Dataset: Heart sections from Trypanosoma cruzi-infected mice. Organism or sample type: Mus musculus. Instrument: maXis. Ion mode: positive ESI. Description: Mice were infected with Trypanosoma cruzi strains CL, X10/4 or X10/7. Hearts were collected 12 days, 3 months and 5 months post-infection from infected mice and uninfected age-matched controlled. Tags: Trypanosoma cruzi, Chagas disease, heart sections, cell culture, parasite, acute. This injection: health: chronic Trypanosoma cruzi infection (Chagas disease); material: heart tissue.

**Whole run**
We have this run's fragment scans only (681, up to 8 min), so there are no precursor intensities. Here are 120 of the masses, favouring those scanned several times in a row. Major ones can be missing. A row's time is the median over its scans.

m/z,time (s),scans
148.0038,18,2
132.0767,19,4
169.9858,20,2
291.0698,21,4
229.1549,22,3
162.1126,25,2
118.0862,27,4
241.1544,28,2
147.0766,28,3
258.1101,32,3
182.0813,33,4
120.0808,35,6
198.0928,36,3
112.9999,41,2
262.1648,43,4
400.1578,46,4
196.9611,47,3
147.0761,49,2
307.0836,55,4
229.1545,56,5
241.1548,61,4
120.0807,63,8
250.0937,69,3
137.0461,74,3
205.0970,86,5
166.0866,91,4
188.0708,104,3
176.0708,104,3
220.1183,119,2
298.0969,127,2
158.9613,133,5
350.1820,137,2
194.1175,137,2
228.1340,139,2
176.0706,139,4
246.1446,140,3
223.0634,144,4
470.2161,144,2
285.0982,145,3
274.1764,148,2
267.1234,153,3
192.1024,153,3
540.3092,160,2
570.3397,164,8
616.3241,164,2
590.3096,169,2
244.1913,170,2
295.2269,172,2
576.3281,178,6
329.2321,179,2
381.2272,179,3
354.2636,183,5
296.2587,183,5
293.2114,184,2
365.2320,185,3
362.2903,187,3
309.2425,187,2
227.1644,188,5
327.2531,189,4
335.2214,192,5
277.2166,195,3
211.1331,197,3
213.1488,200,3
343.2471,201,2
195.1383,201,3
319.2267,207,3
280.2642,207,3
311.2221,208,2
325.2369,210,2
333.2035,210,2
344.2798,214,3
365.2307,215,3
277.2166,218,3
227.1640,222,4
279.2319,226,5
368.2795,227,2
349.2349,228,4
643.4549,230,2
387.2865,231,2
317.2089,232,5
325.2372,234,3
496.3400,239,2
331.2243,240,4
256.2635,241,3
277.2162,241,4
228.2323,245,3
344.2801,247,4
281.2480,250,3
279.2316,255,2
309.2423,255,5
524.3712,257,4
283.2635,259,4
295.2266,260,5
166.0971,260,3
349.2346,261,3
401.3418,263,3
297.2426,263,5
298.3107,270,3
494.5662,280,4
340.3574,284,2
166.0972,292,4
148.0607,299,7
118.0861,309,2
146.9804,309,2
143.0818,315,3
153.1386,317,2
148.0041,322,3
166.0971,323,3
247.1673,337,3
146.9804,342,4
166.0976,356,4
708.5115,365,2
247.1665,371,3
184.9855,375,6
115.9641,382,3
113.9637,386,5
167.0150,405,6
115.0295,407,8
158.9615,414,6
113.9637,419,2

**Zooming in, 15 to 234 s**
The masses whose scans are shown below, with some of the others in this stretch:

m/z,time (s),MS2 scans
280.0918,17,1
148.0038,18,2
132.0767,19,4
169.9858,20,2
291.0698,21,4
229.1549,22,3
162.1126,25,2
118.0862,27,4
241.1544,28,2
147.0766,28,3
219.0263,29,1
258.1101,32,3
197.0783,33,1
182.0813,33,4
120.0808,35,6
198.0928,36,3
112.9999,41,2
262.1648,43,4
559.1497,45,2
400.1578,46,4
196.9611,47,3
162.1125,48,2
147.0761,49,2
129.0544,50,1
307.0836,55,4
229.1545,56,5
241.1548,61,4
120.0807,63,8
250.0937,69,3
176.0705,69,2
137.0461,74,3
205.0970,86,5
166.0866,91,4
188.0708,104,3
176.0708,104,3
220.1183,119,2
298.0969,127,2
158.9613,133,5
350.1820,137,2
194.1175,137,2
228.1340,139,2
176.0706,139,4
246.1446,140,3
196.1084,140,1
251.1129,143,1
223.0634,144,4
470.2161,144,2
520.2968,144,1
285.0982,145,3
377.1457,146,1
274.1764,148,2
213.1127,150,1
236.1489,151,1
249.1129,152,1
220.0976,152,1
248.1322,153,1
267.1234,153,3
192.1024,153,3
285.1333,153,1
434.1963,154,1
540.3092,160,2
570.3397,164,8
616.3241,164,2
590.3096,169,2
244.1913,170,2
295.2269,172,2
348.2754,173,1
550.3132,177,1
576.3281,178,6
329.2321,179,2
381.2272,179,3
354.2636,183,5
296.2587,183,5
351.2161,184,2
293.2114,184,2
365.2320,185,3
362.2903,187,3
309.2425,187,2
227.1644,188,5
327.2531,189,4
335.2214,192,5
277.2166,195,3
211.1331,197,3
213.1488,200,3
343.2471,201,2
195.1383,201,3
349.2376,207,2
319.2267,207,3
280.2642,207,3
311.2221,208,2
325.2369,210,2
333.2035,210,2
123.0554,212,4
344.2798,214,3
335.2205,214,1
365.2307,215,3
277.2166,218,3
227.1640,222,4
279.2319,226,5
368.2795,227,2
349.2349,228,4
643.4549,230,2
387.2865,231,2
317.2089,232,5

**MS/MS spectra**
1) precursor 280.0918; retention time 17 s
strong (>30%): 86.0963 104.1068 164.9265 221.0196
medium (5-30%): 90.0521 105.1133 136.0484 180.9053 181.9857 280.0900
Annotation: Glycero-3-phosphocholine, C[N+](C)(C)CCOP(=O)([O-])OCC(O)CO; C8H20NO6P, [M+Na]+. No standard was run. This scan alone may not settle the call. Confidence 0.91.
Candidates for C8H20NO6P [M+Na]+, with the chance of each: Glycero-3-phosphocholine, C[N+](C)(C)CCOP(=O)([O-])OCC(O)CO: 0.91; something else: 0.09
Assigned peaks: 280.0900: C8H20NNaO6P+ (precursor); 221.0196: C5H11NaO6P+ from *CCOP(=O)([O-])OCC(O)CO; 104.1068: C5H14NO+ choline; 86.0963: C5H12N+ (C3H8NaO6P lost)

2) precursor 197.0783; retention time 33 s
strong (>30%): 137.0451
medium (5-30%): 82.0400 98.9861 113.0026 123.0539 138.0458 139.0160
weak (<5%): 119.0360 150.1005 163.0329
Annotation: No confident match or formula.

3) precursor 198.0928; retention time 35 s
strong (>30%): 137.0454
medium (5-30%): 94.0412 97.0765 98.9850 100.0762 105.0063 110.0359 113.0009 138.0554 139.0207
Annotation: Neutral losses: C3H9N to 139.0207.

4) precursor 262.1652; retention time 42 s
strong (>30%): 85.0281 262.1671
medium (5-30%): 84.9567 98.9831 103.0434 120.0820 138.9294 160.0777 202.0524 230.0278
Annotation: acylcarnitine; CAR 5:0;O; C12H23NO5; [M+H]+. The places of the oxygens and of any double bond are not determined.
Assigned peaks: 262.1671: C12H24NO5+ (precursor); 120.0820: C8H10N+; 85.0281: C4H5O2+ (C8H19NO3 lost)

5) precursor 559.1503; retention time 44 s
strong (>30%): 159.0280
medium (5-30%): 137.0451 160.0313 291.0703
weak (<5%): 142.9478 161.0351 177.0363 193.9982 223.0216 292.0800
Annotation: Ion formula C20H24N8NaO10+; adduct and structure open. Confidence 0.99. Likely class: Purine nucleosides.

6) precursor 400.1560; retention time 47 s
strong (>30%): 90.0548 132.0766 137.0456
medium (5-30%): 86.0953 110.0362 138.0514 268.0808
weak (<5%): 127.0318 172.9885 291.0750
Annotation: Low-mass fragments fit 90.0548 C3H8NO2+, 86.0953 C5H12N+.

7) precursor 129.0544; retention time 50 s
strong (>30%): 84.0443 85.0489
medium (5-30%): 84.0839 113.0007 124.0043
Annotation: Tentative composition C6H9O3+. Some main peaks are unassigned, so the spectrum may be mixed.

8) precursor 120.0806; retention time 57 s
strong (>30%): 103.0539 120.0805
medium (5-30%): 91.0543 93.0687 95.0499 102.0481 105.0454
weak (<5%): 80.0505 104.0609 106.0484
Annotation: Ion formula C8H10N+; adduct and structure open. Confidence 1.00.
Assigned peaks: 120.0805: C8H10N+ (precursor); 103.0539: C8H7+ (NH3 lost); 93.0687: C7H9+ (HCN lost); 91.0543: C7H7+ (CH3N lost)

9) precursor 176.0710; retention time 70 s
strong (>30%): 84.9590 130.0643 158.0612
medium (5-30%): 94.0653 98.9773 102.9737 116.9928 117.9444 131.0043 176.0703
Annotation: Likely formula C10H9NO2 ([M+H]+, ion C10H10NO2+). Some main peaks are unassigned, so the spectrum may be mixed.

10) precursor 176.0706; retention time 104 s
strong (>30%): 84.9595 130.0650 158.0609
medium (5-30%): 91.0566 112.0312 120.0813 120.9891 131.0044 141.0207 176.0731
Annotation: Likely formula C10H9NO2 ([M+H]+, ion C10H10NO2+). Confidence 1.00.
Assigned peaks: 158.0609: C10H8NO+ (H2O lost); 130.0650: C9H8N+ (CH2O2 lost); 120.0813: C8H10N+ (C2O2 lost)

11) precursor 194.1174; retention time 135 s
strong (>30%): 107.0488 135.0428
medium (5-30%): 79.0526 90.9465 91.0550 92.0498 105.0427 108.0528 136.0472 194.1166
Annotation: Ion formula C11H16NO2+; adduct and structure open. Confidence 1.00.
Assigned peaks: 194.1166: C11H16NO2+ (precursor); 135.0428: C8H7O2+ (C3H9N lost); 107.0488: C7H7O+ (C4H9NO lost); 92.0498: C6H6N+ (C5H10O2 lost); 91.0550: C7H7+ (C4H9NO2 lost)

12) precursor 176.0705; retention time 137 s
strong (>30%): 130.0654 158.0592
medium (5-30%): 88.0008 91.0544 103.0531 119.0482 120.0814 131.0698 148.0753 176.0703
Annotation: Likely formula C10H9NO2 ([M+H]+, ion C10H10NO2+). Confidence 0.90.
Assigned peaks: 176.0703: C10H10NO2+ (precursor); 158.0592: C10H8NO+ (H2O lost); 148.0753: C9H10NO+ (CO lost); 130.0654: C9H8N+ (CH2O2 lost); 120.0814: C8H10N+ (C2O2 lost); 119.0482: C8H7O+ (C2H3NO lost); 103.0531: C8H7+ (C2H3NO2 lost); 91.0544: C7H7+ (C3H3NO2 lost)

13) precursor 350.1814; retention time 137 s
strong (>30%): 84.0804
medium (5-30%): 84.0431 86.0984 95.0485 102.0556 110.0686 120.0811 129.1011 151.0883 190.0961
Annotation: Low-mass fragments fit 120.0811 C8H10N+, 102.0556 C4H8NO2+, 84.0804 C5H10N+. Commonly read as 84.0804 (lysine or pipecolate immonium), though other structures fit.

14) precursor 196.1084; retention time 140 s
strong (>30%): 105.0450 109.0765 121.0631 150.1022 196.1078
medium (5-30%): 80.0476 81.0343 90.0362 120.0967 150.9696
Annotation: Likely formula C9H13N3O2 ([M+H]+, ion C9H14N3O2+). Confidence 0.80.
Assigned peaks: 196.1078: C9H14N3O2+ (precursor); 150.1022: C8H12N3+ (CH2O2 lost); 109.0765: C6H9N2+ (C3H5NO2 lost); 105.0450: C6H5N2+ (C3H9NO2 lost); 81.0343: C5H5O+ (C4H9N3O lost)

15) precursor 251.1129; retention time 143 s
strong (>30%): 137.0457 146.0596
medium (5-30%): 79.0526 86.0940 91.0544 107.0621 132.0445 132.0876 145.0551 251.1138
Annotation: Likely formula C11H14N4O3 ([M+H]+, ion C11H15N4O3+). This scan alone may not settle the call. Confidence 0.77.
Assigned peaks: 251.1138: C11H15N4O3+ (precursor); 146.0596: C9H8NO+ (C2H7N3O2 lost); 137.0457: C5H5N4O+ (C6H10O2 lost); 132.0445: C8H6NO+ (C3H9N3O2 lost); 107.0621: C6H7N2+ (C5H8N2O3 lost); 91.0544: C7H7+ (C4H8N4O3 lost)

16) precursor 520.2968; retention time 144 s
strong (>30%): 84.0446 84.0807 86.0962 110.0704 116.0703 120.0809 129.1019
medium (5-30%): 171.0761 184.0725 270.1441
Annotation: Low-mass fragments fit 116.0703 C5H10NO2+, 86.0962 C5H12N+, 84.0807 C5H10N+, 84.0446 C4H6NO+. Commonly read as 84.0807 (lysine or pipecolate immonium), 84.0446 (glutamate or glutamine fragment), though other structures fit.

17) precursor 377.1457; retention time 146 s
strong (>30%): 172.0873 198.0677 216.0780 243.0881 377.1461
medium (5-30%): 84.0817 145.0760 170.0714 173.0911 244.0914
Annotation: Tentative: Riboflavin (C17H20N4O6, [M+H]+), Cc1cc2nc3c(=O)[nH]c(=O)nc-3n(CC(O)C(O)C(O)CO)c2cc1C, or a close isomer. Class: Pteridines and derivatives.
Assigned peaks: 377.1461: C17H21N4O6+ (precursor); 216.0780: C11H10N3O2+ (C6H11NO4 lost); 172.0873: C10H10N3+; 170.0714: C10H8N3+; 145.0760: C9H9N2+

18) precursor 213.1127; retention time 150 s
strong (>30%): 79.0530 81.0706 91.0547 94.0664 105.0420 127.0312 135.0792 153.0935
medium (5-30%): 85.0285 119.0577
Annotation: Ion formula C11H17O4+; adduct and structure open. Confidence 0.91.
Assigned peaks: 135.0792: C9H11O+ (C2H6O3 lost); 91.0547: C7H7+ (C4H10O4 lost); 85.0285: C4H5O2+ (C7H12O2 lost); 81.0706: C6H9+ (C5H8O4 lost); 79.0530: C6H7+ (C5H10O4 lost)

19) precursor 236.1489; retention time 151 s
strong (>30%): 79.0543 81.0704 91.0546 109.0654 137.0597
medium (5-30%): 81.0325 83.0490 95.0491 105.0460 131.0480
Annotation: Low-mass fragments fit 91.0546 C7H7+, 81.0704 C6H9+. Commonly read as 91.0546 (benzyl or tropylium), though other structures fit. Candidate ion formulas, none certain: C10H22NO5+, score 0.26.

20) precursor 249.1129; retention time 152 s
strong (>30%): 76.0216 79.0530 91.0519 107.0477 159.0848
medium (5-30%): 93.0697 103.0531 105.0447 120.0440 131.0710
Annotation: Tentative composition C14H17O4+. Some main peaks are unassigned, so the spectrum may be mixed.

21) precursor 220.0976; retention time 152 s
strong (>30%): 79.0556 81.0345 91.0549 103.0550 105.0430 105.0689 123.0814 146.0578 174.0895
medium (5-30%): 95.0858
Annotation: Ion formula C12H14NO3+; adduct and structure open. Confidence 0.95.
Assigned peaks: 123.0814: C8H11O+ (C4H3NO2 lost); 105.0689: C8H9+ (C4H5NO3 lost); 103.0550: C8H7+ (C4H7NO3 lost); 95.0858: C7H11+ (C5H3NO3 lost); 91.0549: C7H7+ (C5H7NO3 lost); 81.0345: C5H5O+ (C7H9NO2 lost); 79.0556: C6H7+ (C6H7NO3 lost)

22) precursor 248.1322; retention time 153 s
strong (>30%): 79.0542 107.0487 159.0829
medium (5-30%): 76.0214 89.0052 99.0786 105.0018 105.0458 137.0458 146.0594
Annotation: Candidate ion formulas, none certain: C11H22NO3S+, score 0.25.

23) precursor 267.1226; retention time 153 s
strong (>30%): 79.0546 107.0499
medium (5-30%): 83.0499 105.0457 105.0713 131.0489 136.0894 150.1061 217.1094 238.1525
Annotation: Ion formula C14H19O5+; adduct and structure open. Confidence 0.93.
Assigned peaks: 217.1094: C10H17O5+ (C4H2 lost); 131.0489: C9H7O+ (C5H12O4 lost); 107.0499: C7H7O+ (C7H12O4 lost); 105.0713: C8H9+ (C6H10O5 lost); 83.0499: C5H7O+ (C9H12O4 lost); 79.0546: C6H7+ (C8H12O5 lost)

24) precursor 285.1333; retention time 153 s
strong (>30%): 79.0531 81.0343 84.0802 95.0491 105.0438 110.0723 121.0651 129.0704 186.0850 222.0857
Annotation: Low-mass fragments fit 129.0704 C10H9+, 84.0802 C5H10N+. Commonly read as 84.0802 (lysine or pipecolate immonium), though other structures fit.

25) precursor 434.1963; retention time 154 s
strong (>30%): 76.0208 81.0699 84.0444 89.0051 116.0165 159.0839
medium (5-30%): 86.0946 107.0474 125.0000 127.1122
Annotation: Likely formula C18H31N3O7S ([M+H]+, ion C18H32N3O7S+). Confidence 0.96. Likely class: Carboxylic acids and derivatives.
Candidates for C18H31N3O7S [M+H]+, with the chance of each: CCCCCC(=O)CCSCC(NC(=O)CCC(N)C(=O)O)C(=O)NCC(=O)O (in silico): 0.15; CCCCCC(CC=O)SCC(NC(=O)CCC(N)C(=O)O)C(=O)NCC(=O)O: 0.11; something else: 0.74
Assigned peaks: 159.0839: C8H15OS+; 127.1122: C8H15O+; 116.0165: C4H6NOS+; 89.0051: C3H5OS+; 84.0444: C4H6NO+; 81.0699: C6H9+; 76.0208: C2H6NS+

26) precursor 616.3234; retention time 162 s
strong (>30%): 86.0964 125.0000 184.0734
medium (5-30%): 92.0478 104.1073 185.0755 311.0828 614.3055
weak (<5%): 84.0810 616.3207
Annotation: Ion formula C30H51NO10P+; adduct and structure open. Confidence 0.94. Likely class: Glycerophospholipids.
Candidates for C30H50NO10P [M+H]+, with the chance of each: CCCCCC(O)C=CC1C(=O)C=CC1CC=CCCCC(=O)OC(COC(C)=O)COP(=O)([O-])OCC[N+](C)(C)C: 0.07; CCCCCC(O)C=CC1C(=O)C=CC1CC=CCCCC(=O)OCC(COP(=O)([O-])OCC[N+](C)(C)C)OC(C)=O: 0.06; something else: 0.87
Assigned peaks: 616.3207: C30H51NO10P+ (precursor); 184.0734: C5H15NO4P+; 125.0000: C2H6O4P+; 104.1073: C5H14NO+; 86.0964: C5H12N+; 84.0810: C5H10N+

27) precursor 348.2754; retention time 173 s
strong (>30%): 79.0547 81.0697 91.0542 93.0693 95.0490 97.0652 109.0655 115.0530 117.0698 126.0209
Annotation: Ion formula C18H38NO5+; adduct and structure open. This scan alone may not settle the call. Confidence 0.92.
Assigned peaks: 117.0698: C9H9+; 115.0530: C9H7+; 109.0655: C7H9O+; 97.0652: C6H9O+; 95.0490: C6H7O+; 93.0693: C7H9+; 91.0542: C7H7+; 81.0697: C6H9+; 79.0547: C6H7+

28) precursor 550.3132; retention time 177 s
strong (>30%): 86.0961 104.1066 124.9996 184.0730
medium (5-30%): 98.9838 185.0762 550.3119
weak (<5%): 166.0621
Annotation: Ion formula C26H49NO9P+; adduct and structure open. Confidence 0.93. Likely class: Glycerophospholipids.
Assigned peaks: 550.3119: C26H49NO9P+ (precursor); 184.0730: C5H15NO4P+; 124.9996: C2H6O4P+; 104.1066: C5H14NO+; 98.9838: H4O4P+; 86.0961: C5H12N+

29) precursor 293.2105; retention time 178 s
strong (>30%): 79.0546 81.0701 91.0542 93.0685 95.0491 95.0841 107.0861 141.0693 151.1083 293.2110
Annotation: Ion formula C18H29O3+; adduct and structure open. Confidence 1.00.
Assigned peaks: 293.2110: C18H29O3+ (precursor); 141.0693: C11H9+; 107.0861: C8H11+ (C10H18O3 lost); 95.0841: C7H11+ (C11H18O3 lost); 95.0491: C6H7O+ (C12H22O2 lost); 93.0685: C7H9+; 91.0542: C7H7+; 81.0701: C6H9+; 79.0546: C6H7+

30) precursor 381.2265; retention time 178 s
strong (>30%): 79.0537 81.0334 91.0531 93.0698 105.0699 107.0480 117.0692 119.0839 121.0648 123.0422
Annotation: Ion formula C21H33O6+; adduct and structure open. Confidence 0.97.
Assigned peaks: 121.0648: C8H9O+; 117.0692: C9H9+; 107.0480: C7H7O+; 105.0699: C8H9+; 93.0698: C7H9+; 91.0531: C7H7+; 81.0334: C5H5O+; 79.0537: C6H7+

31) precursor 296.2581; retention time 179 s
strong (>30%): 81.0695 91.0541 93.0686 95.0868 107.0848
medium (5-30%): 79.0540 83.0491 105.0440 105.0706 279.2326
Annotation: Ion formula C18H34NO2+; adduct and structure open. Confidence 0.99.
Assigned peaks: 279.2326: C18H31O2+ (NH3 lost); 107.0848: C8H11+ (C10H23NO2 lost); 105.0706: C8H9+; 95.0868: C7H11+; 93.0686: C7H9+; 91.0541: C7H7+; 83.0491: C5H7O+; 81.0695: C6H9+; 79.0540: C6H7+

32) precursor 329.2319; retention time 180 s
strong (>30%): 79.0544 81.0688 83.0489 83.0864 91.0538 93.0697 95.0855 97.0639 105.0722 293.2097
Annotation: Ion formula C18H33O5+; adduct and structure open. Confidence 0.99.
Assigned peaks: 293.2097: C18H29O3+ (2 H2O lost); 97.0639: C6H9O+; 95.0855: C7H11+; 93.0697: C7H9+; 91.0538: C7H7+; 83.0864: C6H11+; 83.0489: C5H7O+; 81.0688: C6H9+; 79.0544: C6H7+

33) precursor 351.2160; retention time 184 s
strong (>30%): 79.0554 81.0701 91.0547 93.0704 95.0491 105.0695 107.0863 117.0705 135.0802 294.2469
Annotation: Likely formula C20H30O5 ([M+H]+, ion C20H31O5+). Confidence 0.88.
Assigned peaks: 135.0802: C9H11O+; 117.0705: C9H9+; 107.0863: C8H11+; 105.0695: C8H9+; 95.0491: C6H7O+; 93.0704: C7H9+; 91.0547: C7H7+; 81.0701: C6H9+; 79.0554: C6H7+

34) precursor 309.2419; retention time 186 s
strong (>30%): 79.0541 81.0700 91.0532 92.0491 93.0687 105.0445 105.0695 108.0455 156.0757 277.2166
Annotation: Ion formula C19H33O3+; adduct and structure open. Confidence 0.94.
Assigned peaks: 277.2166: C18H29O2+ (CH4O lost); 105.0695: C8H9+; 93.0687: C7H9+; 91.0532: C7H7+; 81.0700: C6H9+; 79.0541: C6H7+

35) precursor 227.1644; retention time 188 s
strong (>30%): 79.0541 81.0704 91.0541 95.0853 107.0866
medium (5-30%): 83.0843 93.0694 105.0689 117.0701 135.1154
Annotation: Ion formula C13H23O3+; adduct and structure open. Confidence 0.96.
Assigned peaks: 135.1154: C10H15+ (C3H8O3 lost); 117.0701: C9H9+; 107.0866: C8H11+ (C5H12O3 lost); 105.0689: C8H9+; 95.0853: C7H11+ (C6H12O3 lost); 93.0694: C7H9+ (C6H14O3 lost); 91.0541: C7H7+; 83.0843: C6H11+ (C7H12O3 lost); 81.0704: C6H9+ (C7H14O3 lost); 79.0541: C6H7+ (C7H16O3 lost)

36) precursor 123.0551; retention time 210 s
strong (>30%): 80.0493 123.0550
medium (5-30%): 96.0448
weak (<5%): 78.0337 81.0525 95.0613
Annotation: Likely Nicotinamide, NC(=O)c1cccnc1 (C6H6N2O, [M+H]+). Confidence 0.90. Likely class: Pyridines and derivatives.
Candidates for C6H6N2O [M+H]+, with the chance of each: Nicotinamide, NC(=O)c1cccnc1: 0.90; something else: 0.10
Assigned peaks: 123.0550: C6H7N2O+ (precursor); 96.0448: C5H6NO+ (HCN lost); 80.0493: C5H6N+ (HNCO lost)

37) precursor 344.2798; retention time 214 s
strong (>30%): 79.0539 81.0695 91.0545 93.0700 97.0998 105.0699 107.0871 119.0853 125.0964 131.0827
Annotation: Likely formula C19H34O4 ([M+NH4]+, ion C19H38NO4+). Confidence 0.89.
Assigned peaks: 125.0964: C8H13O+; 119.0853: C9H11+; 107.0871: C8H11+; 105.0699: C8H9+; 97.0998: C7H13+; 93.0700: C7H9+; 91.0545: C7H7+; 81.0695: C6H9+; 79.0539: C6H7+

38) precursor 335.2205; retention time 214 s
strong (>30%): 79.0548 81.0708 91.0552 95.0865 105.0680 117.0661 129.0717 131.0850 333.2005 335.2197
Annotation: Likely formula C20H30O4 ([M+H]+, ion C20H31O4+). Confidence 0.85.
Candidates for C20H32O5 [M+H-H2O]+, with the chance of each: 15-keto Prostaglandin E1, CCCCCC(=O)C=CC1C(O)CC(=O)C1CCCCCCC(=O)O: 0.15; something else: 0.85
Assigned peaks: 335.2197: C20H31O4+ (precursor); 131.0850: C10H11+; 95.0865: C7H11+; 91.0552: C7H7+; 81.0708: C6H9+; 79.0548: C6H7+

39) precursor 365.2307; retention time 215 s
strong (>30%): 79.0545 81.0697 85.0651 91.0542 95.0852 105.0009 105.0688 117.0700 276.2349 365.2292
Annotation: Tentative composition C21H33O5+. This scan alone may not settle the call. Confidence 0.89.
Assigned peaks: 365.2292: C21H33O5+ (precursor); 117.0700: C9H9+; 105.0688: C8H9+; 95.0852: C7H11+; 91.0542: C7H7+; 85.0651: C5H9O+; 81.0697: C6H9+; 79.0545: C6H7+

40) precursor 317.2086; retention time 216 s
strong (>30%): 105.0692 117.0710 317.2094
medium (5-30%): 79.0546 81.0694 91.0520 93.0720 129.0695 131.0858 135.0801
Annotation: Tentative composition C20H29O3+. Confidence 0.68.
Assigned peaks: 317.2094: C20H29O3+ (precursor); 135.0801: C9H11O+ (C11H18O2 lost); 131.0858: C10H11+ (C10H18O3 lost); 129.0695: C10H9+ (C10H20O3 lost); 117.0710: C9H9+; 105.0692: C8H9+; 81.0694: C6H9+; 79.0546: C6H7+

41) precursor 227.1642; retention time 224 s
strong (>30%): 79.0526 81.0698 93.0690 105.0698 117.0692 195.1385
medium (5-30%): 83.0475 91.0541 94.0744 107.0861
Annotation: Tentative composition C13H23O3+. Confidence 0.87.
Candidates for C13H22O3 [M+H]+, with the chance of each: Methyl dihydrojasmonate, CCCCCC1C(=O)CCC1CC(=O)OC: 0.10; something else: 0.90
Assigned peaks: 195.1385: C12H19O2+ (CH4O lost); 117.0692: C9H9+; 107.0861: C8H11+ (C5H12O3 lost); 105.0698: C8H9+; 93.0690: C7H9+ (C6H14O3 lost); 91.0541: C7H7+; 81.0698: C6H9+ (C7H14O3 lost)

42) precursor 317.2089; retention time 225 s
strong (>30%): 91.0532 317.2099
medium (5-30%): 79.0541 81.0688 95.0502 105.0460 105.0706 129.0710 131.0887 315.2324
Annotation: Low-mass fragments fit 105.0706 C8H9+.

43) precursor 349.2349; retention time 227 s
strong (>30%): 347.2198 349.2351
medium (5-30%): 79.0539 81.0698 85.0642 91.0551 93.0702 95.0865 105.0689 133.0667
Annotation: Tentative composition C21H33O4+. Confidence 0.60.
Assigned peaks: 349.2351: C21H33O4+ (precursor); 105.0689: C8H9+; 95.0865: C7H11+; 93.0702: C7H9+; 91.0551: C7H7+; 85.0642: C5H9O+; 81.0698: C6H9+; 79.0539: C6H7+

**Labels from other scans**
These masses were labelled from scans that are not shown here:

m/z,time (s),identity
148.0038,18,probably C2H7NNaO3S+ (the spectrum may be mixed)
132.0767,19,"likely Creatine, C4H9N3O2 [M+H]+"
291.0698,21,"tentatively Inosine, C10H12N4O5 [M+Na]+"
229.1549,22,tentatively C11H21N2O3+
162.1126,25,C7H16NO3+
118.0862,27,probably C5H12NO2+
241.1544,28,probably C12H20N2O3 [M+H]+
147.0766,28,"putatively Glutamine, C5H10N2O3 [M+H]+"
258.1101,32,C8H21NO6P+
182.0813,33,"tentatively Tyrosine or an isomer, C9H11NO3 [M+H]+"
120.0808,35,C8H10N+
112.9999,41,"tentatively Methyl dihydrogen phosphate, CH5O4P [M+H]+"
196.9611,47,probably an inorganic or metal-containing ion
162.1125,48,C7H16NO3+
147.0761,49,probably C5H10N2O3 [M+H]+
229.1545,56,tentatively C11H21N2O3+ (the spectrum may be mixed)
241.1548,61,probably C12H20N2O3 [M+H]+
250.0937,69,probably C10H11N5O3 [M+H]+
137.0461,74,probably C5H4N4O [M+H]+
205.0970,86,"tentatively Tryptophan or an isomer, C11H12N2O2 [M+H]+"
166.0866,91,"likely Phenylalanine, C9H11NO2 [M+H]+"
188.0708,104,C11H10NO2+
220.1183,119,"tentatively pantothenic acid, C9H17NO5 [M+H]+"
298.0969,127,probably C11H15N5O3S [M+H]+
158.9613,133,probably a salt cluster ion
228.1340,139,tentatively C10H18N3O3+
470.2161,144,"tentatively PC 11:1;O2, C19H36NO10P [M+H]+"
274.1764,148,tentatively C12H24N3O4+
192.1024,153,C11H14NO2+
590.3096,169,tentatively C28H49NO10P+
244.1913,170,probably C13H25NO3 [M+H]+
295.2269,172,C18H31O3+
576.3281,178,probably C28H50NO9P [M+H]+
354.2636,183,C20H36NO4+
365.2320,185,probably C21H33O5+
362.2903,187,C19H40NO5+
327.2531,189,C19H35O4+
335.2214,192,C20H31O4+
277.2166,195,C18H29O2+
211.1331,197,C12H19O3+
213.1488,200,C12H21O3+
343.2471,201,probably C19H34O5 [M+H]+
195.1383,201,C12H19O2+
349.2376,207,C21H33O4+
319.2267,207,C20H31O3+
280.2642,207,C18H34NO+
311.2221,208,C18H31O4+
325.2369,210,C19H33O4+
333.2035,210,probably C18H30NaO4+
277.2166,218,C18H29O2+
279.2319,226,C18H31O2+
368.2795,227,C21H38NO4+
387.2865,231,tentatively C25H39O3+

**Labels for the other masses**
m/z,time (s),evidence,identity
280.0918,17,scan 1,"likely Glycero-3-phosphocholine, C8H20NO6P [M+Na]+"
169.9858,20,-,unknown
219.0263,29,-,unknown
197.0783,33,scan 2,unknown
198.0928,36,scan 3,unknown
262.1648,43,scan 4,"CAR 5:0;O, C12H23NO5 [M+H]+"
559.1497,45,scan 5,C20H24N8NaO10+
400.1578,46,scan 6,unknown
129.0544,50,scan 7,tentatively C6H9O3+ (the spectrum may be mixed)
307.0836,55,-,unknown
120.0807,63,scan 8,C8H10N+
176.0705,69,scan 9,probably C10H9NO2 [M+H]+ (the spectrum may be mixed)
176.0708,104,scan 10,probably C10H9NO2 [M+H]+
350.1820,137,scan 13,unknown
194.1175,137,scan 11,C11H16NO2+
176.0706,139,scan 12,probably C10H9NO2 [M+H]+
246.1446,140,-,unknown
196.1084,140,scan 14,probably C9H13N3O2 [M+H]+
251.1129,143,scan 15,probably C11H14N4O3 [M+H]+
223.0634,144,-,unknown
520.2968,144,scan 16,unknown
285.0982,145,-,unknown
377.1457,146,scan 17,"tentatively Riboflavin or an isomer, C17H20N4O6 [M+H]+"
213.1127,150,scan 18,C11H17O4+
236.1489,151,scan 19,unknown
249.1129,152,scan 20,tentatively C14H17O4+ (the spectrum may be mixed)
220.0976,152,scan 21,C12H14NO3+
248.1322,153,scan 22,unknown
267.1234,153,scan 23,C14H19O5+
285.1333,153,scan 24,unknown
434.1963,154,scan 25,probably C18H31N3O7S [M+H]+
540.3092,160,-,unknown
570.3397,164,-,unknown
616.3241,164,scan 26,C30H51NO10P+
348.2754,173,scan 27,probably C18H38NO5+
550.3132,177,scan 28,C26H49NO9P+
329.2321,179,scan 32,C18H33O5+
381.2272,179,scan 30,C21H33O6+
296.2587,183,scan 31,C18H34NO2+
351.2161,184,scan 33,probably C20H30O5 [M+H]+
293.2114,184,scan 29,C18H29O3+
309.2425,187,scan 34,C19H33O3+
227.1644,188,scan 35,C13H23O3+
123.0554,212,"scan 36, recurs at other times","likely Nicotinamide, C6H6N2O [M+H]+ (perhaps background, or a peak's tail)"
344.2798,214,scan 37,probably C19H34O4 [M+NH4]+
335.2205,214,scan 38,probably C20H30O4 [M+H]+
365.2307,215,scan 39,tentatively C21H33O5+
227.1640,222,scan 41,tentatively C13H23O3+
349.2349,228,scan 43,tentatively C21H33O4+
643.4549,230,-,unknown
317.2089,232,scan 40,tentatively C20H29O3+